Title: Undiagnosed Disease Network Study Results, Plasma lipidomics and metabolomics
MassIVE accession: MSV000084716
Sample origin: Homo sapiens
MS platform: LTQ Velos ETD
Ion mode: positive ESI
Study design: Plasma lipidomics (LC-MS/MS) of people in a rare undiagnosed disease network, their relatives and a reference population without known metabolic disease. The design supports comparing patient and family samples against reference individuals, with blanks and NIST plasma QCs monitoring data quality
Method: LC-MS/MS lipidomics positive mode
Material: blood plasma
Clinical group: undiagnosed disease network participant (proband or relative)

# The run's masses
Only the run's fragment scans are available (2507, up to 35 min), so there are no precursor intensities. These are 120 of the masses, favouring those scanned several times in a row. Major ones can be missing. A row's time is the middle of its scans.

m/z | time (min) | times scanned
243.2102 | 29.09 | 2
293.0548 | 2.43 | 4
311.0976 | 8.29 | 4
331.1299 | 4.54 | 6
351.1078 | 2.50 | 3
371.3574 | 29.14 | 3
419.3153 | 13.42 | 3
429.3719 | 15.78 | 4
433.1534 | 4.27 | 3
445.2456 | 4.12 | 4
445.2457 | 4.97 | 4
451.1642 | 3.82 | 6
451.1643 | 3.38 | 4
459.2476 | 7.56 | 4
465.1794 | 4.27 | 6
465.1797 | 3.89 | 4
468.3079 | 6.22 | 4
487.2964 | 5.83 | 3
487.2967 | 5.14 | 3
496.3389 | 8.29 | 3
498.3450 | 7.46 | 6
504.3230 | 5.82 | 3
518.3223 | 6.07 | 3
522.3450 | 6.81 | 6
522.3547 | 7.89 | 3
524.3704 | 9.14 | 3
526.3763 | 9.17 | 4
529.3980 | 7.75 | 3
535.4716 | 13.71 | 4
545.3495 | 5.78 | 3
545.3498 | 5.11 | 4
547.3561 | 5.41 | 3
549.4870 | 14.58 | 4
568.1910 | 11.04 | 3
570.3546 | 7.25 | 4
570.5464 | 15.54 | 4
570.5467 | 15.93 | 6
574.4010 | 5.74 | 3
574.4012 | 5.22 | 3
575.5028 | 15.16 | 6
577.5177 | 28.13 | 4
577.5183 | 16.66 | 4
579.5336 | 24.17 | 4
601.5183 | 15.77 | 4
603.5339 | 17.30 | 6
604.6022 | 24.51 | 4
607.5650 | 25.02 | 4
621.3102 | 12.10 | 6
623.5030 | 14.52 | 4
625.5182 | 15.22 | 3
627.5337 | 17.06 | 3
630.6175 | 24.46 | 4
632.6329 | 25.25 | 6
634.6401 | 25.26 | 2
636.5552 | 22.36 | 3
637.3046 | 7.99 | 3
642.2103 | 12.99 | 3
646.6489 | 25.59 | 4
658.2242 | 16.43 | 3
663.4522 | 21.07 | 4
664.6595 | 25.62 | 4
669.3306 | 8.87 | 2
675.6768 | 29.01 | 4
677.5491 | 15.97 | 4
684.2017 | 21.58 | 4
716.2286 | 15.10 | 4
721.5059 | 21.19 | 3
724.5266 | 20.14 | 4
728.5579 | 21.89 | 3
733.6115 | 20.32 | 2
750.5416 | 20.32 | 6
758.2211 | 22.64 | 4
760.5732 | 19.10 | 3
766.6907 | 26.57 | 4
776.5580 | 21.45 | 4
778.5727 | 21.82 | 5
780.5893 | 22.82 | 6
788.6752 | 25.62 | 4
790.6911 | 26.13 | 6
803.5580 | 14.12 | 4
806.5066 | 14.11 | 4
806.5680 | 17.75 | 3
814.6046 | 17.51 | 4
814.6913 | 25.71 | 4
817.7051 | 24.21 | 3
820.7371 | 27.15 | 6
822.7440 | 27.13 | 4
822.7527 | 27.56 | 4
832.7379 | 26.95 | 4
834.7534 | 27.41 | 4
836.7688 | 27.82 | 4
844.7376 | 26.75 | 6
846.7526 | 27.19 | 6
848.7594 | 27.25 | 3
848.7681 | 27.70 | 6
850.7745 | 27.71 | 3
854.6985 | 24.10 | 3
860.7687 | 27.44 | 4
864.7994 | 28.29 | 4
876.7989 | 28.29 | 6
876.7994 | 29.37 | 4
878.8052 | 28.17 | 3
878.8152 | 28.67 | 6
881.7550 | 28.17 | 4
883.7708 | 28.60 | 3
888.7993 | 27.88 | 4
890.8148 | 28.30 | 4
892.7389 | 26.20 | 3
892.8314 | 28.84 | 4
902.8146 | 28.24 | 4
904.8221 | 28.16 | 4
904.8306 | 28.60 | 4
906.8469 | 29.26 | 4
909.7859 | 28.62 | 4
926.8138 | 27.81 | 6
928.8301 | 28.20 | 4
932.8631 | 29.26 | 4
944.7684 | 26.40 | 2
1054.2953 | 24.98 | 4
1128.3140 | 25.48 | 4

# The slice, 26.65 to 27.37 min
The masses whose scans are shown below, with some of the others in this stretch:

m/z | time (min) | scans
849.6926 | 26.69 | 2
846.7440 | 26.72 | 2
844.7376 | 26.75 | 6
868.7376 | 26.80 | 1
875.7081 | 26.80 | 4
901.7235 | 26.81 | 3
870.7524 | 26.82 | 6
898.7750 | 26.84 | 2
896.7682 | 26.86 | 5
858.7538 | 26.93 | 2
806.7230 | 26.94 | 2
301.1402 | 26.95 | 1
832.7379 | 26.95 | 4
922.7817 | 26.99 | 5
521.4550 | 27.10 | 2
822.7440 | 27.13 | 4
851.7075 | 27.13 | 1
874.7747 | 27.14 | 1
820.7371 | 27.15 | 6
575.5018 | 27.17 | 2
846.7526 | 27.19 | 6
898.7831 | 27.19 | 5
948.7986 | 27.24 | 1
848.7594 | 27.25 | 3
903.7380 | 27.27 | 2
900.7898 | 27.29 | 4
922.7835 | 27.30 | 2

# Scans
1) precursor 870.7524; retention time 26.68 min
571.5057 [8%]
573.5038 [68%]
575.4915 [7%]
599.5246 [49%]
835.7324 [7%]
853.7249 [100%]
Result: Tentative composition C55H100NO6+.
Annotated peaks:
  853.7249 C55H97O6+ (loss of NH3)
  599.5246 C36H71O6+

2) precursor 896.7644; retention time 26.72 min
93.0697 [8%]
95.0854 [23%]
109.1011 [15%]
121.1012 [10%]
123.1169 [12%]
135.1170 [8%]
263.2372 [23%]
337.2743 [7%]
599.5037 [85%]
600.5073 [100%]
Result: triacylglycerol; TG 54:6; C57H98O6; [M+NH4]+.
Annotated peaks:
  599.5037 C39H67O4+
  337.2743 C21H37O3+
  263.2372 C18H31O+
  135.1170 C10H15+
  123.1169 C9H15+
  121.1012 C9H13+
  109.1011 C8H13+
  95.0854 C7H11+
  93.0697 C7H9+

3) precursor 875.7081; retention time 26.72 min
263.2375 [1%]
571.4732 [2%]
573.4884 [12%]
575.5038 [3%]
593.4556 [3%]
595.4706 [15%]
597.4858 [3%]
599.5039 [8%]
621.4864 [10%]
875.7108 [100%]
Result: Tentative composition C55H96NaO6+.
Annotated peaks:
  875.7108 C55H96NaO6+ precursor
  599.5039 C39H67O4+
  575.5038 C37H67O4+
  573.4884 C37H65O4+
  571.4732 C37H63O4+
  263.2375 C18H31O+

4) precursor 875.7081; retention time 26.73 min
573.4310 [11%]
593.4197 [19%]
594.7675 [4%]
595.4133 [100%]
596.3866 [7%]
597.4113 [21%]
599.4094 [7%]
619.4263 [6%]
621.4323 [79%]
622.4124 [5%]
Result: Ion formula C55H96NaO6+; adduct and structure open. A better scan would help confirm this. Much of the strong signal is not assigned to this ion.

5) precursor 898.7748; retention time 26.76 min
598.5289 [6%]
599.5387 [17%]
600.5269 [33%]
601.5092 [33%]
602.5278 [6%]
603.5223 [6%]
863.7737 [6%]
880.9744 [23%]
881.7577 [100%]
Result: Tentative composition C57H102NO6+. What was isolated is the M+2 isotope of that ion.

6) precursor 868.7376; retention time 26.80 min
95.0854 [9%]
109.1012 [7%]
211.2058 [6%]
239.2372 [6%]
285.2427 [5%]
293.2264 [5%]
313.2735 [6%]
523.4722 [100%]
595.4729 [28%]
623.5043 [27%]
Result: triacylglycerol; TG 52:6; C55H94O6; [M+NH4]+. Sum composition; the individual chains are not resolved.
Annotated peaks:
  623.5043 C41H67O4+
  595.4729 C39H63O4+
  523.4722 C33H63O4+
  313.2735 C19H37O3+
  293.2264 C22H29+
  285.2427 C17H33O3+
  239.2372 C16H31O+
  211.2058 C14H27O+
  109.1012 C8H13+
  95.0854 C7H11+

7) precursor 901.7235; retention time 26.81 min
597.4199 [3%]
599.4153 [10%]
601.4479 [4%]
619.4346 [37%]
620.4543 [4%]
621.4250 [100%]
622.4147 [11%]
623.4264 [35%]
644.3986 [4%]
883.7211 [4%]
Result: Elutes with scan 2, and together they fit one molecule, C57H98O6, as [M+NH4]+ there and [M+Na]+ here. So this ion is probably C57H98NaO6+.

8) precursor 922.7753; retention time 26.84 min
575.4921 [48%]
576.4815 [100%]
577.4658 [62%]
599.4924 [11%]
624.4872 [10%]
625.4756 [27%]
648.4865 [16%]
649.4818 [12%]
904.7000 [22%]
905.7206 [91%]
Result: Ion formula C59H102NO6+; adduct and structure open. What was isolated is the M+2 isotope of that ion.

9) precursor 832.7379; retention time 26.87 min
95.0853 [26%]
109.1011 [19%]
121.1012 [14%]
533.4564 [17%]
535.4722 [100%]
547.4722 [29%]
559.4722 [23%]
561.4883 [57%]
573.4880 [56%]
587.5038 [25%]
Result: Level 3: TG 49:3 | C52H94O6 | [M+NH4]+.
Annotated peaks:
  587.5038 C38H67O4+
  573.4880 C37H65O4+
  561.4883 C36H65O4+
  559.4722 C36H63O4+
  547.4722 C35H63O4+
  535.4722 C34H63O4+
  533.4564 C34H61O4+
  121.1012 C9H13+
  109.1011 C8H13+
  95.0853 C7H11+

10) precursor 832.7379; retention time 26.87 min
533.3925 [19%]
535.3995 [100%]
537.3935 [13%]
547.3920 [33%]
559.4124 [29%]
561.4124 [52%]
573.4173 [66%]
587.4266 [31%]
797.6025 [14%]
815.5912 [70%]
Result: C52H98NO6+; most likely C52H94O6 as [M+NH4]+. No structure assigned. Much of the strong signal is not assigned to this ion.

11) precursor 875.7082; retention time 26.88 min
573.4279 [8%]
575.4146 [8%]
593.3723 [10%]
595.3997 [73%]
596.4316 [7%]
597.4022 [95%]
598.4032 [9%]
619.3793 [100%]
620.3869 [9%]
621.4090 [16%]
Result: Ion formula C55H96NaO6+; adduct and structure open. A better scan would help confirm this.

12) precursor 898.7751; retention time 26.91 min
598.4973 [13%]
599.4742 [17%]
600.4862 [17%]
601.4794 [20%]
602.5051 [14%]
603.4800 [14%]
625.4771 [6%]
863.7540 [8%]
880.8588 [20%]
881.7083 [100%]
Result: Ion formula C57H102NO6+; adduct and structure open. What was isolated is the M+2 isotope of that ion.

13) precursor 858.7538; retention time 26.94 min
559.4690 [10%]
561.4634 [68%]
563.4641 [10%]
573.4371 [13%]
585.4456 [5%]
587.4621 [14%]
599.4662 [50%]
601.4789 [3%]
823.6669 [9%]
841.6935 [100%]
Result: Ion formula C54H100NO6+; adduct and structure open. A better scan would help confirm this. Much of the strong signal is not assigned to this ion.

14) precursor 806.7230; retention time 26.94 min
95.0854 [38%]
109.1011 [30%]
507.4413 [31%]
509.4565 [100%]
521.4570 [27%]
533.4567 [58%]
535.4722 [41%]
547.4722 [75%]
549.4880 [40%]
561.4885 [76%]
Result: Level 3: TG 47:2 | C50H92O6 | [M+NH4]+.
Annotated peaks:
  561.4885 C36H65O4+
  549.4880 C35H65O4+
  547.4722 C35H63O4+
  535.4722 C34H63O4+
  533.4567 C34H61O4+
  521.4570 C33H61O4+
  509.4565 C32H61O4+
  507.4413 C32H59O4+
  109.1011 C8H13+
  95.0854 C7H11+

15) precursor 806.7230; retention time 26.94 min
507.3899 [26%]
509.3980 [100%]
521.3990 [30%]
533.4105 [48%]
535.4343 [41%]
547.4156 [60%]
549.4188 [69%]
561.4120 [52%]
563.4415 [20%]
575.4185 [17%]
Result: Ion formula C50H96NO6+; adduct and structure open. A better scan would help confirm this. Much of the strong signal is not assigned to this ion.

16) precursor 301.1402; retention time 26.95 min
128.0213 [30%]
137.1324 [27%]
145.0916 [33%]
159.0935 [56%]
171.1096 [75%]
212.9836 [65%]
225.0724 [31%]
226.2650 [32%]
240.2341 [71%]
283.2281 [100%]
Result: Ion formula C16H22NaO4+; adduct and structure open. This ion alone may not settle the call.

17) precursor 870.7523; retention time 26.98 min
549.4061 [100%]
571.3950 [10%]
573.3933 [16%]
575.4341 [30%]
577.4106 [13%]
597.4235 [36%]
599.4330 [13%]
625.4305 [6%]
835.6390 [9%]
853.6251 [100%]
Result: Tentative composition C55H100NO6+. Much of the strong signal is not assigned to this ion.

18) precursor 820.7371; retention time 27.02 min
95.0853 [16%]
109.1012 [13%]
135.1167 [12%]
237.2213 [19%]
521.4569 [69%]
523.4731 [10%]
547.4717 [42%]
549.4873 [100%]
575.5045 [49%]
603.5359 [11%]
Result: Level 3: TG 48:2 | C51H94O6 | [M+NH4]+.
Annotated peaks:
  603.5359 C39H71O4+
  575.5045 C37H67O4+
  549.4873 C35H65O4+
  547.4717 C35H63O4+
  523.4731 C33H63O4+
  521.4569 C33H61O4+
  237.2213 C16H29O+
  135.1167 C10H15+
  109.1012 C8H13+
  95.0853 C7H11+

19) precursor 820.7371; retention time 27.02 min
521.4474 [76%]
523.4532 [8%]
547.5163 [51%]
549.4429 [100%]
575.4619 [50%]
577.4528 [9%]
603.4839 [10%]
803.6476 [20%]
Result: Tentative composition C51H98NO6+. A better scan would help confirm this.

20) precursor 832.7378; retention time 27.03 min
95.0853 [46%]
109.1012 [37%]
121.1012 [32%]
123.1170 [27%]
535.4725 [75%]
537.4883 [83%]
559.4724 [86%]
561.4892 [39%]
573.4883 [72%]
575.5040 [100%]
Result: Lipid: TG 49:3 (C52H94O6, [M+NH4]+).
Annotated peaks:
  575.5040 C37H67O4+
  573.4883 C37H65O4+
  561.4892 C36H65O4+
  559.4724 C36H63O4+
  537.4883 C34H65O4+
  535.4725 C34H63O4+
  123.1170 C9H15+
  121.1012 C9H13+
  109.1012 C8H13+
  95.0853 C7H11+

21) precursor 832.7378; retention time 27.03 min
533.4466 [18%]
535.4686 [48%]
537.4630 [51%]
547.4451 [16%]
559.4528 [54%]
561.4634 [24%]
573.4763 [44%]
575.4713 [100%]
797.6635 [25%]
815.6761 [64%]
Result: Tentative composition C52H98NO6+. Much of the strong signal is not assigned to this ion.

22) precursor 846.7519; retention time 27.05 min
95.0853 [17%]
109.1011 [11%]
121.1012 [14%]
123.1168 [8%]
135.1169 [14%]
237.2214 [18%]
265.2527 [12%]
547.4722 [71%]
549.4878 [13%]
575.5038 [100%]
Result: triacylglycerol; TG 50:3; C53H96O6; [M+NH4]+. Only the total of carbons and double bonds is known.
Annotated peaks:
  575.5038 C37H67O4+
  549.4878 C35H65O4+
  547.4722 C35H63O4+
  265.2527 C18H33O+
  237.2214 C16H29O+
  135.1169 C10H15+
  123.1168 C9H15+
  121.1012 C9H13+
  109.1011 C8H13+
  95.0853 C7H11+

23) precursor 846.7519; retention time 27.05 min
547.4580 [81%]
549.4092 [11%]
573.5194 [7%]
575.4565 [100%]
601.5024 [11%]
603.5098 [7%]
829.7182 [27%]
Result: Tentative composition C53H100NO6+.

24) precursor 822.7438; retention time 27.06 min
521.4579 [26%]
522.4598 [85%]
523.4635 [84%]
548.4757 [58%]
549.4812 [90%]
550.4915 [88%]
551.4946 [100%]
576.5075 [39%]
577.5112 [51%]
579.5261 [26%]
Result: Tentative composition C51H98NO6+. What was isolated is the M+2 isotope of that ion.

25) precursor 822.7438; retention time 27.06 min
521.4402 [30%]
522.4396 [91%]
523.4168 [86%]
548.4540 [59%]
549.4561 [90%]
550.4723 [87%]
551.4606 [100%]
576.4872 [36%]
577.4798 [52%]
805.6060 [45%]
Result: Ion formula C51H98NO6+; adduct and structure open. What was isolated is the M+2 isotope of that ion.

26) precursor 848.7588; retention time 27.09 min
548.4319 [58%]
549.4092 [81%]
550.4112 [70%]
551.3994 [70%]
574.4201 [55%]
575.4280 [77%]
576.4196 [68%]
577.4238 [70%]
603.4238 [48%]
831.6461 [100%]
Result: Tentative composition C53H100NO6+. What was isolated is the M+2 isotope of that ion.

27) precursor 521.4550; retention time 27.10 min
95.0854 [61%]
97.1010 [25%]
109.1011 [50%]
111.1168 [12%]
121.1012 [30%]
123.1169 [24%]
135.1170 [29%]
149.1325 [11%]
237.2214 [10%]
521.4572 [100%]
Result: Ion formula C33H61O4+; adduct and structure open. Likely class: Glycerolipids.
Annotated peaks:
  521.4572 C33H61O4+ precursor
  237.2214 C16H29O+
  149.1325 C11H17+
  135.1170 C10H15+
  123.1169 C9H15+
  121.1012 C9H13+
  111.1168 C8H15+
  109.1011 C8H13+
  97.1010 C7H13+
  95.0854 C7H11+

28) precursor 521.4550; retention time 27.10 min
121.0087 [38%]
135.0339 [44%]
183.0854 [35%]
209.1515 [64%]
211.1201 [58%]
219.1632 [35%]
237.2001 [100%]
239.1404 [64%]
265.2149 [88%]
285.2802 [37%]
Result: Ion formula C33H61O4+; adduct and structure open. A better scan would help confirm this. Much of the strong signal is not assigned to this ion.

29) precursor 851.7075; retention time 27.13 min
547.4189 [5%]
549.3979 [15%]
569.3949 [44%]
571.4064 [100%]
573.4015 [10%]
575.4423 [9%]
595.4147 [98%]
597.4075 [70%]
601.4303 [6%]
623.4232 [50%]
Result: Appears at about the same time as scan 22, and together they fit one molecule, C53H96O6, as [M+NH4]+ there and [M+Na]+ here. The ion is then C53H96NaO6+.

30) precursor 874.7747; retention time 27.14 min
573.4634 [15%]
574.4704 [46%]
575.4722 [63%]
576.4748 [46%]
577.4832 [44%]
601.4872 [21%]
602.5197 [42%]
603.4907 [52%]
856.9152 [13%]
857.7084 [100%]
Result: Tentative composition C55H102NO6+. What was isolated is the M+2 isotope of that ion.

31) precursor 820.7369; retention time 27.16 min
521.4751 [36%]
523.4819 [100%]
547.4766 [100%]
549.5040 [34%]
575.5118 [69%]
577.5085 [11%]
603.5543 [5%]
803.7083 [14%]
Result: Ion formula C51H98NO6+; adduct and structure open.

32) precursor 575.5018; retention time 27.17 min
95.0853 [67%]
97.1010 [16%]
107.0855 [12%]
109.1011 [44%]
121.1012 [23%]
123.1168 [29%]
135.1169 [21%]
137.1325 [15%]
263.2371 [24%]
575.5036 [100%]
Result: Ion formula C37H67O4+; adduct and structure open. Likely class: Glycerolipids.
Annotated peaks:
  575.5036 C37H67O4+ precursor
  263.2371 C18H31O+
  137.1325 C10H17+
  135.1169 C10H15+
  123.1168 C9H15+
  121.1012 C9H13+
  109.1011 C8H13+
  107.0855 C8H11+
  97.1010 C7H13+
  95.0853 C7H11+

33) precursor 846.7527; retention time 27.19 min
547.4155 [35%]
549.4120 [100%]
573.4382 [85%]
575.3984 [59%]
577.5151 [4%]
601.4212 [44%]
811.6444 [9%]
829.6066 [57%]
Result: Tentative composition C53H100NO6+. Much of the strong signal is not assigned to this ion.

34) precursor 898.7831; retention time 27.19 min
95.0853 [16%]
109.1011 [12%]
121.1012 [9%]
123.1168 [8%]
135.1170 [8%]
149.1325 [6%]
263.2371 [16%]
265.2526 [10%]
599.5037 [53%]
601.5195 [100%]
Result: triacylglycerol; TG 54:5; C57H100O6; [M+NH4]+.
Annotated peaks:
  601.5195 C39H69O4+
  599.5037 C39H67O4+
  265.2526 C18H33O+
  263.2371 C18H31O+
  149.1325 C11H17+
  135.1170 C10H15+
  123.1168 C9H15+
  121.1012 C9H13+
  109.1011 C8H13+
  95.0853 C7H11+

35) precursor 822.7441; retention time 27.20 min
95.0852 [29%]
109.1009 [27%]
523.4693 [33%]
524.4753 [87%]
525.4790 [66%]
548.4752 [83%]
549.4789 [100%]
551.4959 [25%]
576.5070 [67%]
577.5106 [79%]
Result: Ion formula C51H98NO6+; adduct and structure open. What was isolated is the M+2 isotope of that ion.

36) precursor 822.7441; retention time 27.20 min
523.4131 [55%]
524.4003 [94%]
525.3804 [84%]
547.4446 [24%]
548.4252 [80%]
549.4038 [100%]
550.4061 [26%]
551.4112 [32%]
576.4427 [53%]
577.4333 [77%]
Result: Ion formula C51H98NO6+; adduct and structure open. What was isolated is the M+2 isotope of that ion.

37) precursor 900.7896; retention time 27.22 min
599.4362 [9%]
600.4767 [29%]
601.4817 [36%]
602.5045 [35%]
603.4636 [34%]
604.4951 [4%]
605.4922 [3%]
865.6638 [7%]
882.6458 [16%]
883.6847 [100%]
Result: Tentative composition C57H104NO6+. What was isolated is the M+2 isotope of that ion.

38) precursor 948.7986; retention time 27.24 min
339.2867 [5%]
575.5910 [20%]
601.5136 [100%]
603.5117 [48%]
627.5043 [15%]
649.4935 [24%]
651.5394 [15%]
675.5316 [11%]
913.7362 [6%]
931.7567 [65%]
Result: Ion formula C61H106NO6+; adduct and structure open.

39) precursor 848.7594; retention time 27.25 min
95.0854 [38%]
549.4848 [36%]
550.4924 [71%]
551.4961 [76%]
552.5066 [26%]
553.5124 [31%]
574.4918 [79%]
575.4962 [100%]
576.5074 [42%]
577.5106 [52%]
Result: Ion formula C53H100NO6+; adduct and structure open. What was isolated is the M+2 isotope of that ion.

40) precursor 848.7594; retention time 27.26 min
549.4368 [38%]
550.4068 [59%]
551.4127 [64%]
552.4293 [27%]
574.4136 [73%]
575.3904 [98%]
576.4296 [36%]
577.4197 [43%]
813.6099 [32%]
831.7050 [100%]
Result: Ion formula C53H100NO6+; adduct and structure open. What was isolated is the M+2 isotope of that ion.

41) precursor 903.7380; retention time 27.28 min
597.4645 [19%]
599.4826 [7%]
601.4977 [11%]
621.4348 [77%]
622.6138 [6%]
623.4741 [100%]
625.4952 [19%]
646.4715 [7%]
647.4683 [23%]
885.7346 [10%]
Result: Appears at about the same time as scan 34, and together they fit one molecule, C57H100O6, as [M+NH4]+ there and [M+Na]+ here. That would make the ion C57H100NaO6+.

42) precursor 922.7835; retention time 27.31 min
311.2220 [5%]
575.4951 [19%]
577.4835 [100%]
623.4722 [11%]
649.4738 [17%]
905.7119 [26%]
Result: Tentative composition C59H104NO6+.
Annotated peaks:
  577.4835 C36H65O5+
  311.2220 C18H31O4+

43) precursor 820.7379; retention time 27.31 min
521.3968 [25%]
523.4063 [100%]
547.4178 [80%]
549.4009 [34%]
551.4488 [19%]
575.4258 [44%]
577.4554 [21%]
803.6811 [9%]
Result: Ion formula C51H98NO6+; adduct and structure open. A better scan would help confirm this. Much of the strong signal is not assigned to this ion.

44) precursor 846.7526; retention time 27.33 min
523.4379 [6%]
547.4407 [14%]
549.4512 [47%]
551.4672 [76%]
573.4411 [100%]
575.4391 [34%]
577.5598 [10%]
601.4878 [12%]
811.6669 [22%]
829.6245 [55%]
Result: Ion formula C53H100NO6+; adduct and structure open. A better scan would help confirm this. Much of the strong signal is not assigned to this ion.

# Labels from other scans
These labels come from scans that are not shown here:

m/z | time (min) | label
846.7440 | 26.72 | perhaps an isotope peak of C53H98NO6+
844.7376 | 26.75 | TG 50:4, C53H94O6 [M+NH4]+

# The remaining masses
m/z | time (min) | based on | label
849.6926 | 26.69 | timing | probably [M+Na]+ of the molecule that gives 844.7376 (TG 50:4)
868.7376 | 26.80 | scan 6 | TG 52:6, C55H94O6 [M+NH4]+
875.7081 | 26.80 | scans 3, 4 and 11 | tentatively C55H96NaO6+
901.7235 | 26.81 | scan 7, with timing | probably [M+Na]+ of the molecule that gives 896.7682 (TG 54:6)
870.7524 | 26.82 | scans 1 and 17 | tentatively C55H100NO6+
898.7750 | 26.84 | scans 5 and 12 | perhaps an isotope peak of C57H102NO6+
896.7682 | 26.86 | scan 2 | TG 54:6, C57H98O6 [M+NH4]+
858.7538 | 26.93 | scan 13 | probably C54H100NO6+ (the spectrum may be mixed)
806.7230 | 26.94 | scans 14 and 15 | TG 47:2, C50H92O6 [M+NH4]+
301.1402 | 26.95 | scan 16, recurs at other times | probably C16H22NaO4+ (perhaps background, or a peak's tail)
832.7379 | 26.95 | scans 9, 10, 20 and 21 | TG 49:3, C52H94O6 [M+NH4]+
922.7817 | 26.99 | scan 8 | perhaps an isotope peak of C59H102NO6+
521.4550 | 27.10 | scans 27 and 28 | C33H61O4+
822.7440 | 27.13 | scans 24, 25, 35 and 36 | perhaps an isotope peak of C51H98NO6+
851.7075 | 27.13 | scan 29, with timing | probably [M+Na]+ of the molecule that gives 846.7526 (TG 50:3)
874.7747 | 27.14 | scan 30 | perhaps an isotope peak of C55H102NO6+
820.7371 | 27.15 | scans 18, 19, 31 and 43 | TG 48:2, C51H94O6 [M+NH4]+
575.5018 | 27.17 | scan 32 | C37H67O4+
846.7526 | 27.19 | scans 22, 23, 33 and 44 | TG 50:3, C53H96O6 [M+NH4]+
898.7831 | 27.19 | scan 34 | TG 54:5, C57H100O6 [M+NH4]+
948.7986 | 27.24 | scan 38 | probably C61H106NO6+
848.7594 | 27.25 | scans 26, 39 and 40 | perhaps an isotope peak of C53H100NO6+
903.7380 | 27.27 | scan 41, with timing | probably [M+Na]+ of the molecule that gives 898.7831 (TG 54:5)
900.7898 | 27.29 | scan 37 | perhaps an isotope peak of C57H104NO6+
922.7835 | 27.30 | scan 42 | tentatively C59H104NO6+

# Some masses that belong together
- At 26.75 min, 2 masses probably come from one molecule, TG 50:4 (C53H94O6): 844.7376 [M+NH4]+ and 849.6926 [M+Na]+.
- At 26.86 min, 2 masses probably come from one molecule, TG 54:6 (C57H98O6): 896.7682 [M+NH4]+ and 901.7235 [M+Na]+.
- At 27.19 min, 2 masses probably come from one molecule, TG 50:3 (C53H96O6): 846.7526 [M+NH4]+ and 851.7075 [M+Na]+.
- At 27.19 min, 2 masses probably come from one molecule, TG 54:5 (C57H100O6): 898.7831 [M+NH4]+ and 903.7380 [M+Na]+.